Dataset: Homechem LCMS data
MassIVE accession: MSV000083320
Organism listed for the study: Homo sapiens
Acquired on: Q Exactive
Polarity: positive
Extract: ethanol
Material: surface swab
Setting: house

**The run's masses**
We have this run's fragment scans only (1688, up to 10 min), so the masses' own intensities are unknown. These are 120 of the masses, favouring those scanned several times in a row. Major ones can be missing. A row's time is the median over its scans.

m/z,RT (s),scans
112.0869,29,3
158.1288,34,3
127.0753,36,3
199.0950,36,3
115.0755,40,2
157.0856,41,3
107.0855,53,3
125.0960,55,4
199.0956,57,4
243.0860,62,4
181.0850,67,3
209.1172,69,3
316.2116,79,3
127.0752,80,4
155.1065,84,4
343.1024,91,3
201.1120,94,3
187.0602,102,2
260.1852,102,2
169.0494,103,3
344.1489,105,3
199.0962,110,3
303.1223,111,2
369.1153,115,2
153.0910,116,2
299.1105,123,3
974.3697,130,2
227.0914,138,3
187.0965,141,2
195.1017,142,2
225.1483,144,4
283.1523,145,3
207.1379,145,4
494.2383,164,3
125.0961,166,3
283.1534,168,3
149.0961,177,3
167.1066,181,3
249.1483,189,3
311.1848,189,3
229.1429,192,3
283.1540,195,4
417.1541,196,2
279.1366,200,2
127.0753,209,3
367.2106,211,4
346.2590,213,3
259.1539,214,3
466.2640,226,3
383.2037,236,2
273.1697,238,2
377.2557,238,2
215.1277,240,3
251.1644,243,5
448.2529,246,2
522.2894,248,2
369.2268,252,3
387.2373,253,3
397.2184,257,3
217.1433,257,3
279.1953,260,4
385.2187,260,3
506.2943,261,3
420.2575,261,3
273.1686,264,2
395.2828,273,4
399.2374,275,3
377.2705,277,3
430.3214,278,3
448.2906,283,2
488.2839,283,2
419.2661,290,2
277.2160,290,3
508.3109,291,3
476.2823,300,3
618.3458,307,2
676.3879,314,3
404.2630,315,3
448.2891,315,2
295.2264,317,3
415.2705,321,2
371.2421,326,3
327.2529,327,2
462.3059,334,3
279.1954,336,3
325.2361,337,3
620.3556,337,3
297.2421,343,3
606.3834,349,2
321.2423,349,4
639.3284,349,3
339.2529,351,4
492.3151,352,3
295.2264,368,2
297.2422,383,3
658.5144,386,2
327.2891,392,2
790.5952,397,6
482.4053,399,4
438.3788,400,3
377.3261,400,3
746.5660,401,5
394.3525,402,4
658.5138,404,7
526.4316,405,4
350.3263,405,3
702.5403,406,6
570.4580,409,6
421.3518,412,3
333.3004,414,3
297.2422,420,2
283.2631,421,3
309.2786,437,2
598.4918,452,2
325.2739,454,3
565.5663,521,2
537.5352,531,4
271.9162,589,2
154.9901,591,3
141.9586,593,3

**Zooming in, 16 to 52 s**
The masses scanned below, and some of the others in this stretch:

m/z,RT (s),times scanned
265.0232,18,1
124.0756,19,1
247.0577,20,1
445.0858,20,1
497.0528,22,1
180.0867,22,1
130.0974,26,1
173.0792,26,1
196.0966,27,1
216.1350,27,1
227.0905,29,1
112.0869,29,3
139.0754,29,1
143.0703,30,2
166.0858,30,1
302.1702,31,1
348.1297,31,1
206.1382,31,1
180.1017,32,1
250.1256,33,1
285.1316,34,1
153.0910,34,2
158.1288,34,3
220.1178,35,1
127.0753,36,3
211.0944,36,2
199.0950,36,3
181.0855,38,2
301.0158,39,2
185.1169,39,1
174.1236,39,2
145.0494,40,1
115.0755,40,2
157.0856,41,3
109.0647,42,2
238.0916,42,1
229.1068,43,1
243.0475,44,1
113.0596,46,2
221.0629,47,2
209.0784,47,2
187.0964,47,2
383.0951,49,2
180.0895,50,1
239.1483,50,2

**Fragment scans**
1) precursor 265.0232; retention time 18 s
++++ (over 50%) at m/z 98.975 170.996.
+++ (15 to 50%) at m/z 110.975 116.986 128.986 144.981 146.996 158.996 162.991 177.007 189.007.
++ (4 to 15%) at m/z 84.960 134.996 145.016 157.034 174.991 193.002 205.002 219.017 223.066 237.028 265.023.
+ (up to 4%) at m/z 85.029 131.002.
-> Reads as calcium adduct ion (CaC7H13O8+). Estimated probability 0.97.

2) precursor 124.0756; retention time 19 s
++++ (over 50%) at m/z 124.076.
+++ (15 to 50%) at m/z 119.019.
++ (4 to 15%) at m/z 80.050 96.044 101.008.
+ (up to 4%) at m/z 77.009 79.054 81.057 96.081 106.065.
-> C7H10NO+; most likely C7H9NO as [M+H]+. No structure assigned.

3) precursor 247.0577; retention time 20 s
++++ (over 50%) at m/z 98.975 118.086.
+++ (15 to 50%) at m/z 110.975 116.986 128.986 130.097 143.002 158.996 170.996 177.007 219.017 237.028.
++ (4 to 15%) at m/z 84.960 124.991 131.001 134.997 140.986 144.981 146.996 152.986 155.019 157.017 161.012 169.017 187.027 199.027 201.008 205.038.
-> Tentative composition C11H12NaO5+. Another ion of the same compound would help confirm this. Much of the strong signal is not assigned to this ion.

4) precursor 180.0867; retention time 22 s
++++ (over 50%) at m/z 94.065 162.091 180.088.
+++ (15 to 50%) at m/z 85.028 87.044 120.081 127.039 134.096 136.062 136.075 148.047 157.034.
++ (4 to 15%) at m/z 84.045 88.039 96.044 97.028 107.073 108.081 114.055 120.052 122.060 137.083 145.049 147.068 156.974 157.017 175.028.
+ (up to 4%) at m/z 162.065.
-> Ion formula C6H14NO5+; adduct and structure open. This scan alone may not settle the call.

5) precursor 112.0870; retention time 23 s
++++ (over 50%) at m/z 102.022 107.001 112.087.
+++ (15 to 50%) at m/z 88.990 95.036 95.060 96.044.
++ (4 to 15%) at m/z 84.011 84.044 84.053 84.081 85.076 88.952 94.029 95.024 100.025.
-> Ion formula C5H10N3+; adduct and structure open.

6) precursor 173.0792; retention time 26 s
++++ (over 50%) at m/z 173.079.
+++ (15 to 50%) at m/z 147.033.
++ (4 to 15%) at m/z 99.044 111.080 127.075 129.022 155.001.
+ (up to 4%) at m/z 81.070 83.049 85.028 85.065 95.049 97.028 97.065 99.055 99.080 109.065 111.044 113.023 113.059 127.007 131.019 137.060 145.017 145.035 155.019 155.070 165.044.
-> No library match. No confident formula. Low-mass fragments fit 127.075 C7H11O2+, 113.023 C5H5O3+, 111.080 C7H11O+, 111.044 C6H7O2+, 109.065 C7H9O+, 99.080 C6H11O+, 99.055 C4H7N2O+, 99.044 C5H7O2+, 97.065 C6H9O+, 97.028 C5H5O2+, 95.049 C6H7O+, 85.065 C5H9O+, 85.028 C4H5O2+, 83.049 C5H7O+, 81.070 C6H9+.

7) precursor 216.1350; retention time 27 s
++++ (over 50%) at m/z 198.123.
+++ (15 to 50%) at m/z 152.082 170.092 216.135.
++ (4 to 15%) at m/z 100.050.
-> C9H18N3O3+; most likely C9H17N3O3 as [M+H]+. No structure assigned. This scan alone may not settle the call. Estimated probability 0.70.
Peaks:
  100.050 C3H6N3O+
  152.082 C7H10N3O+
  170.092 C7H12N3O2+ (C2H6O lost)
  198.123 C9H16N3O2+ (H2O lost)
  216.135 C9H18N3O3+ precursor

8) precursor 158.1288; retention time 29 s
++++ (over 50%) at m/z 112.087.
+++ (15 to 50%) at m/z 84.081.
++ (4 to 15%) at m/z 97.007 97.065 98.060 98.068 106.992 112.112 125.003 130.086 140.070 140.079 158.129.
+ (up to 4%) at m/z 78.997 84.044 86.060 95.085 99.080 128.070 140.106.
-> Tentative composition C7H16N3O+. Estimated probability 0.81.
Peaks:
  84.081 C5H10N+ (C2H6N2O lost)
  97.065 C6H9O+ (CH7N3 lost)
  98.060 C5H8NO+ (C2H8N2 lost)
  112.087 C5H10N3+ (C2H6O lost)
  158.129 C7H16N3O+ precursor

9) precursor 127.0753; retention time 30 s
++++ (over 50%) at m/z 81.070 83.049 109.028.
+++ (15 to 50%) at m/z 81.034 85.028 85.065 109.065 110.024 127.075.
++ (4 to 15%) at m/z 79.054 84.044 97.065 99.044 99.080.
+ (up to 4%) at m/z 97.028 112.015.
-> C7H11O2+; most likely C7H10O2 as [M+H]+. No structure assigned. Estimated probability 0.80.
Peaks:
  79.054 C6H7+ (CH4O2 lost)
  81.034 C5H5O+ (C2H6O lost)
  81.070 C6H9+ (CH2O2 lost)
  83.049 C5H7O+ (C2H4O lost)
  85.028 C4H5O2+ (C3H6 lost)
  85.065 C5H9O+ (C2H2O lost)
  97.065 C6H9O+ (CH2O lost)
  99.044 C5H7O2+ (C2H4 lost)
  99.080 C6H11O+ (CO lost)
  109.065 C7H9O+ (H2O lost)
  127.075 C7H11O2+ precursor
Structure candidates for C7H10O2 [M+H]+, most likely first:
  2-(Ethoxymethyl)furan, CCOCc1ccco1, p=0.44
  5-methylhex-4-ene-2,3-dione, CC(=O)C(=O)C=C(C)C, p=0.11
  5-methyl-3-oxohex-4-enal, CC(C)=CC(=O)CC=O, p=0.03
  other, p=0.42

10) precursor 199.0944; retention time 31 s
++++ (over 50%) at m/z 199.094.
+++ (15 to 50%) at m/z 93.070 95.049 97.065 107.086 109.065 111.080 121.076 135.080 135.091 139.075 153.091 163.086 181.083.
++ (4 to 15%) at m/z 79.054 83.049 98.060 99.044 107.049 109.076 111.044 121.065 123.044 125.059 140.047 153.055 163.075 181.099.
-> Tentative composition C6H11N6O2+. This scan alone may not settle the call.

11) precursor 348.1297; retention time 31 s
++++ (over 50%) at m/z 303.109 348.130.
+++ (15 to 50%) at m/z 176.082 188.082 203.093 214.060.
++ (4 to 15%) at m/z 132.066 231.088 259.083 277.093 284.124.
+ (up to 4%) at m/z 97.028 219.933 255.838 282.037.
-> Tentative composition C15H18N5O5+. Estimated probability 0.64.
Peaks:
  132.066 C5H10NO3+
  176.082 C9H10N3O+
  188.082 C10H10N3O+
  203.093 C10H11N4O+
  214.060 C11H8N3O2+
  231.088 C11H11N4O2+
  259.083 C12H11N4O3+ (C3H7NO2 lost)
  277.093 C12H13N4O4+ (C3H5NO lost)
  303.109 C14H15N4O4+ (CH3NO lost)
  348.130 C15H18N5O5+ precursor

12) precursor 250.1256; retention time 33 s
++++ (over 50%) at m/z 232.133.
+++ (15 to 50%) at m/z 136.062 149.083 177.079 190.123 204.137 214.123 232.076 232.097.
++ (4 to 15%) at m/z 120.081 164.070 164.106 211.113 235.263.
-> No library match. No confident formula. Low-mass fragments fit 120.081 C8H10N+.

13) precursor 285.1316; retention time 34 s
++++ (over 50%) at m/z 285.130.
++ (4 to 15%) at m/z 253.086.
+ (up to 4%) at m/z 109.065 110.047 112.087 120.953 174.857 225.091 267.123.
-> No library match. No confident formula. Low-mass fragments fit 112.087 C5H10N3+, 109.065 C7H9O+.

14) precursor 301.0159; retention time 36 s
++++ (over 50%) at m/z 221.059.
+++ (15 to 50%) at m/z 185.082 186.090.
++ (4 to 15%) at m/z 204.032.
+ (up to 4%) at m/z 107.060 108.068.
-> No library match. Ranked ion formulas (unconfirmed): C10H10ClN4O3S+, score 0.17. Mass differences fit SO3 to 221.059.

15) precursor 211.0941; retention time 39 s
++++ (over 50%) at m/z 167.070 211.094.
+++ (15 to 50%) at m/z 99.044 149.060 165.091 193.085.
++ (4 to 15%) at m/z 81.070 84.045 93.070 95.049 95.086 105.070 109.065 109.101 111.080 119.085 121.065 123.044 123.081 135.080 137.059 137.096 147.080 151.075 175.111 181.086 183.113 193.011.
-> Ion formula C9H16NaO4+; adduct and structure open. This scan alone may not settle the call.

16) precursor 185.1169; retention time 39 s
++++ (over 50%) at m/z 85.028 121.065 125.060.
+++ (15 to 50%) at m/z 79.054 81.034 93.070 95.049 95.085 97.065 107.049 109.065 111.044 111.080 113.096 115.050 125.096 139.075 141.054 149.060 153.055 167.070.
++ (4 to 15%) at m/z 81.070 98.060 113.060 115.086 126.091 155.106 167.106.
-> C10H17O3+; most likely C10H16O3 as [M+H]+. No structure assigned. Estimated probability 0.80.
Peaks:
  79.054 C6H7+
  81.034 C5H5O+
  81.070 C6H9+
  85.028 C4H5O2+
  93.070 C7H9+ (C3H8O3 lost)
  95.049 C6H7O+ (C4H10O2 lost)
  95.085 C7H11+ (C3H6O3 lost)
  97.065 C6H9O+ (C4H8O2 lost)
  107.049 C7H7O+
  109.065 C7H9O+ (C3H8O2 lost)
  111.044 C6H7O2+ (C4H10O lost)
  111.080 C7H11O+ (C3H6O2 lost)
  113.060 C6H9O2+ (C4H8O lost)
  113.096 C7H13O+ (C3H4O2 lost)
  121.065 C8H9O+
  125.060 C7H9O2+ (C3H8O lost)
  139.075 C8H11O2+ (C2H6O lost)
  141.054 C7H9O3+ (C3H8 lost)
  155.106 C9H15O2+ (CH2O lost)
  167.106 C10H15O2+ (H2O lost)

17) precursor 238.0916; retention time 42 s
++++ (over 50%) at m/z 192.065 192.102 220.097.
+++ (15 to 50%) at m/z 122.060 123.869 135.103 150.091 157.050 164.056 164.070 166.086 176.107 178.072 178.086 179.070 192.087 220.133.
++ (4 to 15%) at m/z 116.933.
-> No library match. No confident formula. Mass differences fit CH2O2 to 192.087.

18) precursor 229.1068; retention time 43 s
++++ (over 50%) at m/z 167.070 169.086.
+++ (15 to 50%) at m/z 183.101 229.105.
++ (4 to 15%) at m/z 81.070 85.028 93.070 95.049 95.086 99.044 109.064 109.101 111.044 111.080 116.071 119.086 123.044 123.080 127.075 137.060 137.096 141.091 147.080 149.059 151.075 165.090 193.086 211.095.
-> C11H17O5+; most likely C11H16O5 as [M+H]+. No structure assigned. This scan alone may not settle the call. Estimated probability 0.90.
Peaks:
  81.070 C6H9+
  85.028 C4H5O2+
  93.070 C7H9+
  95.049 C6H7O+
  95.086 C7H11+
  99.044 C5H7O2+
  109.064 C7H9O+
  109.101 C8H13+
  111.044 C6H7O2+
  111.080 C7H11O+
  119.086 C9H11+
  123.044 C7H7O2+
  127.075 C7H11O2+
  137.060 C8H9O2+ (C3H8O3 lost)
  137.096 C9H13O+ (C2H4O4 lost)
  141.091 C8H13O2+ (C3H4O3 lost)
  147.080 C10H11O+
  149.059 C9H9O2+
  151.075 C9H11O2+ (C2H6O3 lost)
  165.090 C10H13O2+ (CH2O2 + H2O lost)
  167.070 C9H11O3+ (C2H6O2 lost)
  169.086 C9H13O3+ (C2H4O2 lost)
  183.101 C10H15O3+ (CH2O2 lost)
  193.086 C11H13O3+ (2 H2O lost)
  229.105 C11H17O5+ precursor
Structure candidates for C11H16O5 [M+H]+, most likely first:
  3-(4-hydroxy-3,5-dimethoxyphenyl)propane-1,2-diol, COc1cc(CC(O)CO)cc(OC)c1O, p=0.40
  chlamydospordiol, COc1cc(=O)oc(C(C)C(C)O)c1CO, p=0.03
  other, p=0.57

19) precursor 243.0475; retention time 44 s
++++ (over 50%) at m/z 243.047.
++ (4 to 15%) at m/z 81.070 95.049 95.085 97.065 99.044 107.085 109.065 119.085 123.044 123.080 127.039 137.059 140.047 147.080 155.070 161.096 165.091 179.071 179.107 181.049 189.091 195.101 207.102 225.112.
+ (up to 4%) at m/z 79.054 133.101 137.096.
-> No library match. No confident formula. Low-mass fragments fit 127.039 C6H7O3+, 99.044 C5H7O2+, 79.054 C6H7+.

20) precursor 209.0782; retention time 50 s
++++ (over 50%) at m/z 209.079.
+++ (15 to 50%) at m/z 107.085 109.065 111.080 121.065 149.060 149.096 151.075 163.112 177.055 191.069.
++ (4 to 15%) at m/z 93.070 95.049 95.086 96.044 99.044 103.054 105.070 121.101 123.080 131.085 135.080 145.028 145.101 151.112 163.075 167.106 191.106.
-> C9H14NaO4+; most likely C9H14O4 as [M+Na]+. No structure assigned. Another ion of the same compound would help confirm this. Estimated probability 0.89.
Peaks:
  93.070 C7H9+
  95.049 C6H7O+
  95.086 C7H11+
  99.044 C5H7O2+
  103.054 C8H7+
  105.070 C8H9+
  107.085 C8H11+
  109.065 C7H9O+
  111.080 C7H11O+ (C2H3NaO3 lost)
  121.065 C8H9O+
  149.060 C9H9O2+
  151.075 C9H11O2+
  191.069 C9H12NaO3+ (H2O lost)
  209.079 C9H14NaO4+ precursor

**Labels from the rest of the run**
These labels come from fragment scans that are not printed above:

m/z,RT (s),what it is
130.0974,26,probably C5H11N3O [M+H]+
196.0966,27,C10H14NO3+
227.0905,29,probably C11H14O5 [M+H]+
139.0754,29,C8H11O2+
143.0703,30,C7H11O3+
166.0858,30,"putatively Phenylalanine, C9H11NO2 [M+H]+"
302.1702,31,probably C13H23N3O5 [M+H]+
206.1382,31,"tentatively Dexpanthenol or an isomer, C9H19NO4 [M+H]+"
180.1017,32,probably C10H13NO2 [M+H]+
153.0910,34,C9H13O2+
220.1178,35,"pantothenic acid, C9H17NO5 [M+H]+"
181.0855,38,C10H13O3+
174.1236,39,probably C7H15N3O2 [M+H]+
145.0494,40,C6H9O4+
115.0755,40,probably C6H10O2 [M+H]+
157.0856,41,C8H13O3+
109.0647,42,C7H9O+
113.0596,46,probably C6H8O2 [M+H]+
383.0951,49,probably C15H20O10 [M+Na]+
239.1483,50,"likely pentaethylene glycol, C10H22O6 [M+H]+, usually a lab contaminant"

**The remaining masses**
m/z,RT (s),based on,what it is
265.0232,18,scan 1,probably a calcium adduct ion
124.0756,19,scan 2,probably C7H9NO [M+H]+
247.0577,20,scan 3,tentatively C11H12NaO5+ (the spectrum may be mixed)
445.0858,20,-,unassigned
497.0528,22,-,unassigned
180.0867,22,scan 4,probably C6H14NO5+
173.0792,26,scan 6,unassigned
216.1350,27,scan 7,probably C9H17N3O3 [M+H]+
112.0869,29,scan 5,probably C5H10N3+
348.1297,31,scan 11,tentatively C15H18N5O5+
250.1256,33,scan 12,unassigned
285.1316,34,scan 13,unassigned
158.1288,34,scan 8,tentatively C7H16N3O+
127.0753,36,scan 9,probably C7H10O2 [M+H]+
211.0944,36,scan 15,probably C9H16NaO4+
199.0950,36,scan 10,tentatively C6H11N6O2+
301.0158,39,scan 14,unassigned
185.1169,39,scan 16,probably C10H16O3 [M+H]+
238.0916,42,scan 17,unassigned
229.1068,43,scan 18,probably C11H16O5 [M+H]+
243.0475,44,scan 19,unassigned
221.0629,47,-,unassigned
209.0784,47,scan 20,probably C9H14O4 [M+Na]+
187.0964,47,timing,probably [M+H]+ of the molecule that gives 209.0784 (C9H14O4)
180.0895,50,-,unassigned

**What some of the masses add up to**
- At 47 s, 2 masses probably come from one molecule, C9H14O4: 209.0784 [M+Na]+ and 187.0964 [M+H]+.